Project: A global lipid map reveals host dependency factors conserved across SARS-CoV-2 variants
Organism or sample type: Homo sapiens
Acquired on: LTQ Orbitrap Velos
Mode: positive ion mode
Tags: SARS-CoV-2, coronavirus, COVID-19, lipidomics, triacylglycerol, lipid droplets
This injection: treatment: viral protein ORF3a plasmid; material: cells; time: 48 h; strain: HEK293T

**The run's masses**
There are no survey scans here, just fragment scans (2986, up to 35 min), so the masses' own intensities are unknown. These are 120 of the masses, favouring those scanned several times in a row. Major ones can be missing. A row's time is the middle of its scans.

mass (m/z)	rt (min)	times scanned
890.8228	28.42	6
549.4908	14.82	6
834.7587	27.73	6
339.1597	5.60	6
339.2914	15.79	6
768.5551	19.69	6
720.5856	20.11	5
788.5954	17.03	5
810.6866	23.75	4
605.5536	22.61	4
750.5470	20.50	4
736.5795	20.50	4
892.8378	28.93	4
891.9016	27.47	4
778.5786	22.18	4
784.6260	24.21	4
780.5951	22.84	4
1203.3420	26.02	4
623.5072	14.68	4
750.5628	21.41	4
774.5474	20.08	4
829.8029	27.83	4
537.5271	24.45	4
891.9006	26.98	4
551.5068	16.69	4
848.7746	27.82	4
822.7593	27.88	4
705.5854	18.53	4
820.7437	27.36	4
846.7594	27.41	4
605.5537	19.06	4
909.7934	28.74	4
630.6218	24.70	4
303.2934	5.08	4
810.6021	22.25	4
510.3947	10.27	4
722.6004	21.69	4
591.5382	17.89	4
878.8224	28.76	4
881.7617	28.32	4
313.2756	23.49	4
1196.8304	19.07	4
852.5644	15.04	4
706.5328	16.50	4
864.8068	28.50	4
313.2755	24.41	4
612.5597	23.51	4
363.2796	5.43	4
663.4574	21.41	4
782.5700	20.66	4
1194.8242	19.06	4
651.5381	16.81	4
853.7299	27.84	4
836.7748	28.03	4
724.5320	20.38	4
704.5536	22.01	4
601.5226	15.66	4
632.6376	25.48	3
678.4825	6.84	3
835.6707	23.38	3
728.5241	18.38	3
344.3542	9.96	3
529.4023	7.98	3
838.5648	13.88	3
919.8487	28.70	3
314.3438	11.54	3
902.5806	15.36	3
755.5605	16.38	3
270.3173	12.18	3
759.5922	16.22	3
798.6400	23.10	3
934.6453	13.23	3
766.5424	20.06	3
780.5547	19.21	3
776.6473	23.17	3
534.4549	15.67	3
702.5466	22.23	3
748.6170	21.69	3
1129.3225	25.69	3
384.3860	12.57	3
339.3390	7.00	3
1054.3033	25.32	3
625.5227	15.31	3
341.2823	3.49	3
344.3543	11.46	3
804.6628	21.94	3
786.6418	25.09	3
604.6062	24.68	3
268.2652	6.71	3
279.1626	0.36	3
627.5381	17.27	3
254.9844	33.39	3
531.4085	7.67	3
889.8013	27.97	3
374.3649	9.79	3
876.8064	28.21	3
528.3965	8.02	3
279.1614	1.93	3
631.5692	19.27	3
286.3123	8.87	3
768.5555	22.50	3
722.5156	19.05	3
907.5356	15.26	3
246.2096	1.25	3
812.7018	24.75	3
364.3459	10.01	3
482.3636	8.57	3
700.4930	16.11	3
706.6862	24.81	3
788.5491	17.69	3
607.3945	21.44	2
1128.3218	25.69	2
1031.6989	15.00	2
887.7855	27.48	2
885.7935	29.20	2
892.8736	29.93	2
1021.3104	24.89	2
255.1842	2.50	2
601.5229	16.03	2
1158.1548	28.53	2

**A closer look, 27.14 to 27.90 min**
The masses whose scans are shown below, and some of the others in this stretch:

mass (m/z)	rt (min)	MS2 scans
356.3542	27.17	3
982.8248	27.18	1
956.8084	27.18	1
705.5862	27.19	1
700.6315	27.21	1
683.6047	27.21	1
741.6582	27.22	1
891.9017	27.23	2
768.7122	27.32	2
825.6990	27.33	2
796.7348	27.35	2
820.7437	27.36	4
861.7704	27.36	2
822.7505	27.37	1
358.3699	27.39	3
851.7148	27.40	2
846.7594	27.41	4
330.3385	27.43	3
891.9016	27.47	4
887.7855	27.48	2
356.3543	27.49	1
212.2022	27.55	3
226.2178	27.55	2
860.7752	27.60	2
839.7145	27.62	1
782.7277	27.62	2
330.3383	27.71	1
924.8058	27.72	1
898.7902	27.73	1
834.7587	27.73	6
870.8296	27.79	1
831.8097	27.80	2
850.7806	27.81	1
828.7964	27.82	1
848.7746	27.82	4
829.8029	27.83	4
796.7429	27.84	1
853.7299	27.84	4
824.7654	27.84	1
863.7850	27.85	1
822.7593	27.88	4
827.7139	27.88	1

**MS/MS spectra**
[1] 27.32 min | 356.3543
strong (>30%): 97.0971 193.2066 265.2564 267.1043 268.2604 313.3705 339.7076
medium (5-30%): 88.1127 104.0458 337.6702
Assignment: Composition C22H46NO2+; not identified further. Some main peaks are unassigned, so the spectrum may be mixed.

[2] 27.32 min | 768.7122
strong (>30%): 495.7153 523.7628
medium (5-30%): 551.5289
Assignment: Tentative composition C47H94NO6+. Some main peaks are unassigned, so the spectrum may be mixed.

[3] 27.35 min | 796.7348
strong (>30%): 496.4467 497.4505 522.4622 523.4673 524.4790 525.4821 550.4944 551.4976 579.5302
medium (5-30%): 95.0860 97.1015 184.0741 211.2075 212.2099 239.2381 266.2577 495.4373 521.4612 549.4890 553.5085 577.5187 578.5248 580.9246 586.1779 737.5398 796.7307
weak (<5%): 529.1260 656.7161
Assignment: Tentative composition C49H96NO6+. The selected precursor is its M+2 isotope peak.

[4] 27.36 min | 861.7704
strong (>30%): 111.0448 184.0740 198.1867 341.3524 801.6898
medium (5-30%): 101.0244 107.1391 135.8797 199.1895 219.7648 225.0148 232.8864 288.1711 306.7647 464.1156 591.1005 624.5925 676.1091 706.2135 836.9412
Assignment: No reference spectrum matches. No confident formula. Small ions: 111.0448 C6H7O2+, 101.0244 C4H5O3+.

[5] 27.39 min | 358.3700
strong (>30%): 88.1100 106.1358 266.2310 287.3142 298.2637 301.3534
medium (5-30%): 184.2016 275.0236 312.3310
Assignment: Tentative composition C22H48NO2+.

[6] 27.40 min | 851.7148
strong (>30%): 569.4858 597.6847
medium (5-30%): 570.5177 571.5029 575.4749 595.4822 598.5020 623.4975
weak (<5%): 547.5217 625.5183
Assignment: Composition C53H96NaO6+; not identified further. A better scan would help confirm this.

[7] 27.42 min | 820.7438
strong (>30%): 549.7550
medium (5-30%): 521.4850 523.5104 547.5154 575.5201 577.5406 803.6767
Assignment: Composition C51H98NO6+; not identified further. A better scan would help confirm this. Some main peaks are unassigned, so the spectrum may be mixed.

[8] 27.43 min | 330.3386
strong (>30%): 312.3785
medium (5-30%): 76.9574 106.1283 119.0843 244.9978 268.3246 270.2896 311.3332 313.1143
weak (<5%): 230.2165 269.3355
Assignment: Tentative composition C20H44NO2+. Some main peaks are unassigned, so the spectrum may be mixed.

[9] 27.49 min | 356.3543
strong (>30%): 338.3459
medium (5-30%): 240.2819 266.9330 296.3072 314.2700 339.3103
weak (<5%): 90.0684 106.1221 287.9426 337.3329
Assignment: Tentative composition C22H46NO2+.

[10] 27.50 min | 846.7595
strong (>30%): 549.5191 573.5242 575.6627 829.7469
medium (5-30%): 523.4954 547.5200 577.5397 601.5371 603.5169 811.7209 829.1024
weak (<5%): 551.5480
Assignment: Tentative composition C53H100NO6+.

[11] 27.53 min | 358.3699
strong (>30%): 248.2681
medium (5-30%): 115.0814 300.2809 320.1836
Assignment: Composition C22H48NO2+; not identified further. Some main peaks are unassigned, so the spectrum may be mixed.

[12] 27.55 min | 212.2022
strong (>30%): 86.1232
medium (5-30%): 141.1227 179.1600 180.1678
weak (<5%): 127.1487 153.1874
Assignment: Tentative composition C13H26NO+. Some main peaks are unassigned, so the spectrum may be mixed.

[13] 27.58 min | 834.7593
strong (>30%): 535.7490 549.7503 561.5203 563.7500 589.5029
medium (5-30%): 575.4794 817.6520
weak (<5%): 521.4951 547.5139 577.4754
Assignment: Composition C52H100NO6+; not identified further. A better scan would help confirm this.

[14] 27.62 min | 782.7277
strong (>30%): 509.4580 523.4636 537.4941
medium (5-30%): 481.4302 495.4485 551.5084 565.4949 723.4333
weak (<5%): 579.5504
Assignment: Composition C48H96NO6+; not identified further. A better scan would help confirm this.
Assigned peaks:
  m/z 551.5084 C35H67O4+
  m/z 509.4580 C32H61O4+

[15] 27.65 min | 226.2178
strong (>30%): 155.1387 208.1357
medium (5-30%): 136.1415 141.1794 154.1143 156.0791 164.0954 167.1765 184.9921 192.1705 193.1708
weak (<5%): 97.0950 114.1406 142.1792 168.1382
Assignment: Tentative composition C14H28NO+. A better scan would help confirm this. Some main peaks are unassigned, so the spectrum may be mixed.

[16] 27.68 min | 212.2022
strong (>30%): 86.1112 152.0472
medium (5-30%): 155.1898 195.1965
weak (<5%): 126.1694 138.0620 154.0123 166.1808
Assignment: Composition C13H26NO+; not identified further. A better scan would help confirm this. Some main peaks are unassigned, so the spectrum may be mixed.

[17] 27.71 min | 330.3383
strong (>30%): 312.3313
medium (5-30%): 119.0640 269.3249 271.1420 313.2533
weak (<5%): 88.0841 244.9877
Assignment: Tentative composition C20H44NO2+.

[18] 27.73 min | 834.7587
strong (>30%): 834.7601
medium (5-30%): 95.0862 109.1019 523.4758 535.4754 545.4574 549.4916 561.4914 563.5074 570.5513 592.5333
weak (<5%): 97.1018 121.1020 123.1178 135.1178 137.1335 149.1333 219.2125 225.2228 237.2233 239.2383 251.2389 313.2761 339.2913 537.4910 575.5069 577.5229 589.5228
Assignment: Composition C52H100NO6+; not identified further.
Assigned peaks:
  m/z 834.7601 C52H100NO6+ precursor
  m/z 592.5333 C37H70NO4+
  m/z 589.5228 C38H69O4+
  m/z 577.5229 C37H69O4+
  m/z 575.5069 C37H67O4+
  m/z 563.5074 C36H67O4+
  m/z 561.4914 C36H65O4+
  m/z 549.4916 C35H65O4+
  m/z 537.4910 C34H65O4+
  m/z 535.4754 C34H63O4+
  m/z 523.4758 C33H63O4+
  m/z 339.2913 C21H39O3+
  m/z 313.2761 C19H37O3+
  m/z 251.2389 C17H31O+
  m/z 239.2383 C16H31O+
  m/z 237.2233 C16H29O+
  m/z 225.2228 C15H29O+
  m/z 219.2125 C16H27+
  m/z 149.1333 C11H17+
  m/z 137.1335 C10H17+
  m/z 135.1178 C10H15+
  m/z 123.1178 C9H15+
  m/z 121.1020 C9H13+
  m/z 109.1019 C8H13+
  m/z 97.1018 C7H13+
  m/z 95.0862 C7H11+

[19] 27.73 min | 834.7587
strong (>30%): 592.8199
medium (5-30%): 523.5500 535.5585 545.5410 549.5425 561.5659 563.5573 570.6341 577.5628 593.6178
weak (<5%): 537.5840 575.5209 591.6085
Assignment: Tentative composition C52H100NO6+. Some main peaks are unassigned, so the spectrum may be mixed.

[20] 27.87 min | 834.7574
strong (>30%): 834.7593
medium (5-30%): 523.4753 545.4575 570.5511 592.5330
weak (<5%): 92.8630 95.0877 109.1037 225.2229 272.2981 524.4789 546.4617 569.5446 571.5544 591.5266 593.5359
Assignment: Tentative composition C52H100NO6+. A better scan would help confirm this.
Assigned peaks:
  m/z 834.7593 C52H100NO6+ precursor
  m/z 592.5330 C37H70NO4+
  m/z 570.5511 C35H72NO4+
  m/z 523.4753 C33H63O4+
  m/z 225.2229 C15H29O+

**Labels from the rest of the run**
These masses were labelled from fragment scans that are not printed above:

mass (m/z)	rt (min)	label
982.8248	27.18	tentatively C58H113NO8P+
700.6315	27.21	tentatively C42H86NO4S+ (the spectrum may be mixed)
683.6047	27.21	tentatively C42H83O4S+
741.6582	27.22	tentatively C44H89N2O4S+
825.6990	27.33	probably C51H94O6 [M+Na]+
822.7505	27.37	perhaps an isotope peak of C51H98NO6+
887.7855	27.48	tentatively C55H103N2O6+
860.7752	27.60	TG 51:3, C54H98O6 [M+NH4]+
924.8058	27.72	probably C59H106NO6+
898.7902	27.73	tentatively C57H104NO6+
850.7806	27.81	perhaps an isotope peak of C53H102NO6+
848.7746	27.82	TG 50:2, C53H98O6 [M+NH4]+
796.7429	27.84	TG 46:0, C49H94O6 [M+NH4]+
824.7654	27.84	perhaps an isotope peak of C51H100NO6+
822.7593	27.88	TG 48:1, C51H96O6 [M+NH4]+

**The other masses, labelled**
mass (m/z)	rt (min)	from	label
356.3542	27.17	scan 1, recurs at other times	probably C22H46NO2+ (the spectrum may be mixed) (perhaps background, or a peak's tail)
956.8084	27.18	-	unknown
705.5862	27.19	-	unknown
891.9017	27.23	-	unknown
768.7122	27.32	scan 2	tentatively C47H94NO6+ (the spectrum may be mixed)
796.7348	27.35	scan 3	perhaps an isotope peak of C49H96NO6+
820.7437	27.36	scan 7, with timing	probably [M+NH4]+ of the molecule that gives 825.6990 (C51H94O6)
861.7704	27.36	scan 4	unknown
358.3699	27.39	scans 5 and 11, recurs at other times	tentatively C22H48NO2+ (perhaps background, or a peak's tail)
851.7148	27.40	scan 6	probably C53H96NaO6+
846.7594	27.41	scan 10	tentatively C53H100NO6+
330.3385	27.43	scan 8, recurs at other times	tentatively C20H44NO2+ (the spectrum may be mixed) (perhaps background, or a peak's tail)
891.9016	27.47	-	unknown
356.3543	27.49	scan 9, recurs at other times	tentatively C22H46NO2+ (perhaps background, or a peak's tail)
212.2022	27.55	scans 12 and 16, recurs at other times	tentatively C13H26NO+ (the spectrum may be mixed) (perhaps background, or a peak's tail)
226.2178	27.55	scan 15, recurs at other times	tentatively C14H28NO+ (the spectrum may be mixed) (perhaps background, or a peak's tail)
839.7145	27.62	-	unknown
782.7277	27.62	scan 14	probably C48H96NO6+
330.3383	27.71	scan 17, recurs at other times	tentatively C20H44NO2+ (perhaps background, or a peak's tail)
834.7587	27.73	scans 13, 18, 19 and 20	probably C52H100NO6+
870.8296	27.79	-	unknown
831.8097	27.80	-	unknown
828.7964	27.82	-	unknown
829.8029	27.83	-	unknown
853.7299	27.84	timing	probably [M+Na]+ of the molecule that gives 848.7746 (TG 50:2)
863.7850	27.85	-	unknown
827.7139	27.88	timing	probably [M+Na]+ of the molecule that gives 822.7593 (TG 48:1)

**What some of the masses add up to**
- At 27.33 min, 2 masses probably come from one molecule, C51H94O6: 825.6990 [M+Na]+ and 820.7437 [M+NH4]+.
- At 27.82 min, 2 masses probably come from one molecule, TG 50:2 (C53H98O6): 848.7746 [M+NH4]+ and 853.7299 [M+Na]+.
- At 27.88 min, 2 masses probably come from one molecule, TG 48:1 (C51H96O6): 822.7593 [M+NH4]+ and 827.7139 [M+Na]+.